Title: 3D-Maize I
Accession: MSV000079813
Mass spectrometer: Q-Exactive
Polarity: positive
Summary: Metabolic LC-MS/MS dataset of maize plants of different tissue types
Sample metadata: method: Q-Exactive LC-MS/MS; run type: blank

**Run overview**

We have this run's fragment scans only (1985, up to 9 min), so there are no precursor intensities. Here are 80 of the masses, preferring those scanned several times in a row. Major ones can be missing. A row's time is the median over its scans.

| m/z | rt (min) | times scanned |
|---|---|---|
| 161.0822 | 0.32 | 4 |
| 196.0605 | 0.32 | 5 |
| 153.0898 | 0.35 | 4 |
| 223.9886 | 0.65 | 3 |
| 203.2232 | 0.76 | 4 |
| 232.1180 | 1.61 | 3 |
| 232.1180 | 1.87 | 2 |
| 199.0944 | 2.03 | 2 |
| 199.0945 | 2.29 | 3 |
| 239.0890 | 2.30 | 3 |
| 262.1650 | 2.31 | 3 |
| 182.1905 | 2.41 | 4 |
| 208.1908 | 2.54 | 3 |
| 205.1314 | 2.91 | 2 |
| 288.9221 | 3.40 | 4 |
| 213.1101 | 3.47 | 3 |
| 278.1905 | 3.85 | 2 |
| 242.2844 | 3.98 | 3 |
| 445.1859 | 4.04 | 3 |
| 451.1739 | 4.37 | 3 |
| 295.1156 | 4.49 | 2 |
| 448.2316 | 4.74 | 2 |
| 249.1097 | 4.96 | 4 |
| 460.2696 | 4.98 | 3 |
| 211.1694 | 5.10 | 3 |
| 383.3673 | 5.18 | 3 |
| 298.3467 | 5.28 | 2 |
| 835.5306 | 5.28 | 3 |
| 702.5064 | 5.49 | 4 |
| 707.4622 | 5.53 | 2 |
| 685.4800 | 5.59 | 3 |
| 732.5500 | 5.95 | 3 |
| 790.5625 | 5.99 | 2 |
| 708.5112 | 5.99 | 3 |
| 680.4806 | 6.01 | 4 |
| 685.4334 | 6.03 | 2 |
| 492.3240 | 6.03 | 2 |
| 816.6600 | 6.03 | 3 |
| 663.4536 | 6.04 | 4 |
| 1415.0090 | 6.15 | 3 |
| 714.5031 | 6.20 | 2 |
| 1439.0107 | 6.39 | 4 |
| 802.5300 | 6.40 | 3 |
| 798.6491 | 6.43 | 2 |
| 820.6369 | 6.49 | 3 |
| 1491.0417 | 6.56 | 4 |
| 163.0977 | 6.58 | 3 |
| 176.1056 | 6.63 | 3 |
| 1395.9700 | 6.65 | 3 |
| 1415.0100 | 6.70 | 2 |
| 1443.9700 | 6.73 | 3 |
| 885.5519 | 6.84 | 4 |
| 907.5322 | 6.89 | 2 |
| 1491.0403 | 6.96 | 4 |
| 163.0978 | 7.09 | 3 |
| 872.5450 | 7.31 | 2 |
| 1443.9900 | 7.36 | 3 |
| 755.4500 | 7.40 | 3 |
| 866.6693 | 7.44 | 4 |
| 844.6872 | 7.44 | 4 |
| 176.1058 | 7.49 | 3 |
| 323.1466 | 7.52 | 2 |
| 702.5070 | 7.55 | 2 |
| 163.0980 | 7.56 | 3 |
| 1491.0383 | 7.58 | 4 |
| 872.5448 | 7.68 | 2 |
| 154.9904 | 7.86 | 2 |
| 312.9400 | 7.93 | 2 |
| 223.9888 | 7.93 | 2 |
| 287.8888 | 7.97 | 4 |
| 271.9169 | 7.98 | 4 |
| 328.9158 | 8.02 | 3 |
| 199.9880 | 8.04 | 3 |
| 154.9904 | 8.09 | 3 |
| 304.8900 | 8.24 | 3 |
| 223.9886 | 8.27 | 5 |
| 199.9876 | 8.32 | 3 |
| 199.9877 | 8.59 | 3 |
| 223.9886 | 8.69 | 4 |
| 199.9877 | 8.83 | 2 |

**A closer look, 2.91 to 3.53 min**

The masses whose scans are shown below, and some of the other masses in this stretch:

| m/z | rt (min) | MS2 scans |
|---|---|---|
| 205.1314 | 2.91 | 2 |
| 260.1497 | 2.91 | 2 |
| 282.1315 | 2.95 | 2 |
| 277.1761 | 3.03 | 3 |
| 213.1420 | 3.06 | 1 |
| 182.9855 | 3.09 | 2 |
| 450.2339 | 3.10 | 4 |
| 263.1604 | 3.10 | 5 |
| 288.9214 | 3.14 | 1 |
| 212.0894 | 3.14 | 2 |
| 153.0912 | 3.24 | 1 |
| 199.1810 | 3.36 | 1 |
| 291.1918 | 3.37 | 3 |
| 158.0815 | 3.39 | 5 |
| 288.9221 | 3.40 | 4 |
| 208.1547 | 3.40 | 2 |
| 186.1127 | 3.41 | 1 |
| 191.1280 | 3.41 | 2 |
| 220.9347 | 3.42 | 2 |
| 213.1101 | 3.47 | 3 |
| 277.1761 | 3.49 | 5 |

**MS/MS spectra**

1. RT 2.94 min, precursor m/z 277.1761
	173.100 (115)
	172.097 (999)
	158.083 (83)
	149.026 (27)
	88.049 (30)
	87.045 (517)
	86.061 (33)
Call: Best ion formula, uncertain: C12H25N2O5+. (p = 0.90).
Peaks: 87.045: C4H7O2+ (C8H18N2O3 lost) | 172.097: C8H14NO3+ (C4H11NO2 lost)

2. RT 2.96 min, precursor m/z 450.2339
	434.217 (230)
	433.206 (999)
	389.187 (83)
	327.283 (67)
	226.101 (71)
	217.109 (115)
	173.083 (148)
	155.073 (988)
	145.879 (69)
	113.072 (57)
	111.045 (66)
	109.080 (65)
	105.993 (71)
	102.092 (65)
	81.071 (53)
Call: [M+NH4]+ of C20H32O10; best candidate, uncertain: 1,4,7,14,17,20-hexaoxacyclohexacosane-8,13,21,26-tetrone, O=C1CCCCC(=O)OCCOCCOC(=O)CCCCC(=O)OCCOCCO1. (p = 0.67). Likely class: Carboxylic acids and derivatives. A better scan would help confirm this.
Candidates for C20H32O10 [M+NH4]+, with the chance of each: 0.67 1,4,7,14,17,20-hexaoxacyclohexacosane-8,13,21,26-tetrone, O=C1CCCCC(=O)OCCOCCOC(=O)CCCCC(=O)OCCOCCO1 | 0.33 none of these
Peaks: 111.045: C6H7O2+ | 217.109: C13H15NO2+• | 433.206: C20H33O10+ (NH3 lost) | 434.217: C20H34O10+•

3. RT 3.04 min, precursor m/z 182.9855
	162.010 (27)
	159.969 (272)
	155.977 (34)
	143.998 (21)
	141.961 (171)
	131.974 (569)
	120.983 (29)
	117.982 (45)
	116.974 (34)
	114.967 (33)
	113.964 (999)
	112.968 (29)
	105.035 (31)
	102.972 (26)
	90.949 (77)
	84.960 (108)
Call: Likely inorganic or metal-containing ion. (p = 0.80)

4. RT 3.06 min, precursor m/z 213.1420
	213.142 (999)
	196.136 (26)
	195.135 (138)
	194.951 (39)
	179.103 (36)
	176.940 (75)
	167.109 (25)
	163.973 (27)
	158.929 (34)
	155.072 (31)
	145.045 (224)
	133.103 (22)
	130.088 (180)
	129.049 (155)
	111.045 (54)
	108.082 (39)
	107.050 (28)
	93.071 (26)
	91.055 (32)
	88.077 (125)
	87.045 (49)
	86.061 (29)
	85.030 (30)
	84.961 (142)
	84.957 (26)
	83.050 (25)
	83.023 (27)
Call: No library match. No confident formula. Low-mass fragments fit 133.103 C10H13+, 108.082 C7H10N+, 93.071 C7H9+.

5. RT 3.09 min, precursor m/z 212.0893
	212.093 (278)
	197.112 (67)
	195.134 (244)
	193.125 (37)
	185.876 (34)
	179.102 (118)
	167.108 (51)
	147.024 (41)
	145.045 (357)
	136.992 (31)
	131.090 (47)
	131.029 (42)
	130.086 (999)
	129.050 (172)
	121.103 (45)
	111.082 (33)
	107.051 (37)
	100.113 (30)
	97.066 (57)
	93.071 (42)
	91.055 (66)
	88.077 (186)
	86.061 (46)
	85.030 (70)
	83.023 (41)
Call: Best ion formula, uncertain: C8H15NNaO4+.

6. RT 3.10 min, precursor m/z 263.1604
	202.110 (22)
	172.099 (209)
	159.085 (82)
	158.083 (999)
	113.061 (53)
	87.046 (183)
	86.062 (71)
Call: Best ion formula, uncertain: C11H23N2O5+. Another ion of the same compound would help confirm this. (p = 0.87).
Peaks: 158.083: C10H10N2+• | 172.099: C11H12N2+•

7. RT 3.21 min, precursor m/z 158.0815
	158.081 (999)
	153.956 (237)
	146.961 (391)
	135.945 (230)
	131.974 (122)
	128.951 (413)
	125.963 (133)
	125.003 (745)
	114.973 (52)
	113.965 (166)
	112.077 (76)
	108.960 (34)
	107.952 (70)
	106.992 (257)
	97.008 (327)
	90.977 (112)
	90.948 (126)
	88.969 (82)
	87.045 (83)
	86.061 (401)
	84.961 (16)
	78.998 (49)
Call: Ion formula C7H12NO3+; adduct and structure open. Another ion of the same compound would help confirm this. Some main peaks are unassigned, so the spectrum may be mixed.

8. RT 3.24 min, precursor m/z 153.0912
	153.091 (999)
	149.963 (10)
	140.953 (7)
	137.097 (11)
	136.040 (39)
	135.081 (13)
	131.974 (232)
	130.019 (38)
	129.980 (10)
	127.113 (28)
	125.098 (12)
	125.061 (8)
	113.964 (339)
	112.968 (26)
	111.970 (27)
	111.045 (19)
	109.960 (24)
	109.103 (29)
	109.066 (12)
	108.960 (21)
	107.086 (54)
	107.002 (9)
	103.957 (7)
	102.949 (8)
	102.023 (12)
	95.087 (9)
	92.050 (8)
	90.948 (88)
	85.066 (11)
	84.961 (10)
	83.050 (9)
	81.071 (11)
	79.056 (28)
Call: Best ion formula, uncertain: C9H13O2+.

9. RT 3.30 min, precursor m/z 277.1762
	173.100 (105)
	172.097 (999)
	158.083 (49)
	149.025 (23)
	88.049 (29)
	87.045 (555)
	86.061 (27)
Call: Best ion formula, uncertain: C12H25N2O5+. (p = 0.90).
Peaks: 87.045: C4H7O2+ (C8H18N2O3 lost) | 172.097: C8H14NO3+ (C4H11NO2 lost)

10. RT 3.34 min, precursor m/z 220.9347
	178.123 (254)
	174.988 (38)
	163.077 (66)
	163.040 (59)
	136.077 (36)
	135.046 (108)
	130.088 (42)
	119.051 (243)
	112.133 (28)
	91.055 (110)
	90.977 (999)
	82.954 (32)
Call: Likely inorganic or metal-containing ion. A better scan would help confirm this. (p = 0.78)

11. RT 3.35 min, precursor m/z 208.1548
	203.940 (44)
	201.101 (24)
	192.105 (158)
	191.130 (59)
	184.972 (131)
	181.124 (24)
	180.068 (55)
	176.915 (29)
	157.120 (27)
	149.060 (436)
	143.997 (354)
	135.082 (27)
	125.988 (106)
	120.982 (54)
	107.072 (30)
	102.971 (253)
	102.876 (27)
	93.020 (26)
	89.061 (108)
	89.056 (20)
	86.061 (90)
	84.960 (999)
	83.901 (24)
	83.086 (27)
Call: Best ion formula, uncertain: C9H22NO4+. Another ion of the same compound would help confirm this. Some main peaks are unassigned, so the spectrum may be mixed.

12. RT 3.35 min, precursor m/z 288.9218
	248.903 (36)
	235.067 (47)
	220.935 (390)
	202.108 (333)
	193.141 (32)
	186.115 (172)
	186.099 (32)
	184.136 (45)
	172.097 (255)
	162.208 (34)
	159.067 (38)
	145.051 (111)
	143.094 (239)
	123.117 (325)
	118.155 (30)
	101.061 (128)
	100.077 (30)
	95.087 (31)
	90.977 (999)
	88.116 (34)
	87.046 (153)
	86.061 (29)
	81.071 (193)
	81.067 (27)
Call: Likely inorganic or metal-containing ion. A better scan would help confirm this. (p = 0.78)

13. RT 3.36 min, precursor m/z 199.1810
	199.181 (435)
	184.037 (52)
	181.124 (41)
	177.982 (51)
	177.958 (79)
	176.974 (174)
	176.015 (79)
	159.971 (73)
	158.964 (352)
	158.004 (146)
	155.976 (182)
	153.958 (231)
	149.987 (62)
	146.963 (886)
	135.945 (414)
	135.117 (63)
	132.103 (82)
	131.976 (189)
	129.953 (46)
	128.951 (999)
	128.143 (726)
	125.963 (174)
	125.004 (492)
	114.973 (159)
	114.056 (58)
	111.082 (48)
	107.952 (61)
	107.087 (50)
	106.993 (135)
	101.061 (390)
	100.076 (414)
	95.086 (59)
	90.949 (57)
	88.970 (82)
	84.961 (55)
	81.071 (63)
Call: Best ion formula, uncertain: C11H23N2O+. The call may need more than this one scan. Some main peaks are unassigned, so the spectrum may be mixed.

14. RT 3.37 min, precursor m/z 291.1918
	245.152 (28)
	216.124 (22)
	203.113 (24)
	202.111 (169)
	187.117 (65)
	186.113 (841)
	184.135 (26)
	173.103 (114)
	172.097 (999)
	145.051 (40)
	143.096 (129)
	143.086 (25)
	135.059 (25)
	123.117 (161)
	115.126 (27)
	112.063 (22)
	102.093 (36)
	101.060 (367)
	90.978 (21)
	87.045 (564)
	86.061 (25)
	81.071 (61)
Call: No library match. Tentative formulas, best first: C13H27N2O5+, score 0.25. Low-mass fragments fit 123.117 C9H15+, 87.045 C4H7O2+, 81.071 C6H9+.

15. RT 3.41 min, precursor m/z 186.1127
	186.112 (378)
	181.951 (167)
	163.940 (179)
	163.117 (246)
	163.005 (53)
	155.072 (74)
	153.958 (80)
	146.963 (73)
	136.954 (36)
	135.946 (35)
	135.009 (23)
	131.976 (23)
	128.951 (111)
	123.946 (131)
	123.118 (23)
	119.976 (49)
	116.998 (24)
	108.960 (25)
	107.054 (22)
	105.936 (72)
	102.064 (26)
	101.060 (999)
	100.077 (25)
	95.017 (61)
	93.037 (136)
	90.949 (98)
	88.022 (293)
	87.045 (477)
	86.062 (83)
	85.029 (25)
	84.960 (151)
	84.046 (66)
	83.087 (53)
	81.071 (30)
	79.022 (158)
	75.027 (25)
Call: Best ion formula, uncertain: C9H16NO3+.

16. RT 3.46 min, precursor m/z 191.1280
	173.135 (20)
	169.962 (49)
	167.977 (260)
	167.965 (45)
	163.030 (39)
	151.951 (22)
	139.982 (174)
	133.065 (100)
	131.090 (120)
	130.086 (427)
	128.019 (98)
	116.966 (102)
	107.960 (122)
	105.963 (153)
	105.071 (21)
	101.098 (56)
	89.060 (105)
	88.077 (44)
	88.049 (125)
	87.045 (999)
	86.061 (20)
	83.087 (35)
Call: Ion C9H19O4+, likely [M+H]+ of C9H18O4; structure open. Some main peaks are unassigned, so the spectrum may be mixed.

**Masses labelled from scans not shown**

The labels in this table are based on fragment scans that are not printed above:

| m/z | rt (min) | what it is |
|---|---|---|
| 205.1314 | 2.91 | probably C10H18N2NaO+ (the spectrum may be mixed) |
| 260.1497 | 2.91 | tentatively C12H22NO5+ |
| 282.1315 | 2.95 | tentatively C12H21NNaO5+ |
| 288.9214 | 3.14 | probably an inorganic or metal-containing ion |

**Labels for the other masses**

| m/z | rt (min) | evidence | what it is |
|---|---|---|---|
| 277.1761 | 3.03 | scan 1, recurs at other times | tentatively C12H25N2O5+ (perhaps background, or a peak's tail) |
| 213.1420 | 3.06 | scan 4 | unassigned |
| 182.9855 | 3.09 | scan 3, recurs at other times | probably an inorganic or metal-containing ion (perhaps background, or a peak's tail) |
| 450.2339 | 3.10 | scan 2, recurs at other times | tentatively 1,4,7,14,17,20-hexaoxacyclohexacosane-8,13,21,26-tetrone, C20H32O10 [M+NH4]+, usually a lab contaminant (perhaps background, or a peak's tail) |
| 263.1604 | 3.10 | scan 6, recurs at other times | tentatively C11H23N2O5+ (perhaps background, or a peak's tail) |
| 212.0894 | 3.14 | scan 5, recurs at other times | tentatively C8H15NNaO4+ (perhaps background, or a peak's tail) |
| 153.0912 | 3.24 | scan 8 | tentatively C9H13O2+ |
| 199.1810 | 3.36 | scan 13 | tentatively C11H23N2O+ (the spectrum may be mixed) |
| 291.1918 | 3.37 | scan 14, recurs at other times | unassigned (perhaps background, or a peak's tail) |
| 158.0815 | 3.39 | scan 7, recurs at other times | probably C7H12NO3+ (the spectrum may be mixed) (perhaps background, or a peak's tail) |
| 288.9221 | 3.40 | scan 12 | probably an inorganic or metal-containing ion |
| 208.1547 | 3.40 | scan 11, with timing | probably [M+NH4]+ of the molecule that gives 191.1280 (C9H18O4) |
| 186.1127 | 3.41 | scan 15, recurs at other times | tentatively C9H16NO3+ (perhaps background, or a peak's tail) |
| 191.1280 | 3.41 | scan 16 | probably C9H18O4 [M+H]+ (the spectrum may be mixed) |
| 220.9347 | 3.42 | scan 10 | probably an inorganic or metal-containing ion |
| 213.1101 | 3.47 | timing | probably [M+Na]+ of the molecule that gives 191.1280 (C9H18O4) |
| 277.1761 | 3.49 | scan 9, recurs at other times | tentatively C12H25N2O5+ (perhaps background, or a peak's tail) |

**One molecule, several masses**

- At 3.41 min, 3 masses probably come from one molecule, C9H18O4: 191.1280 [M+H]+, 213.1101 [M+Na]+ and 208.1547 [M+NH4]+.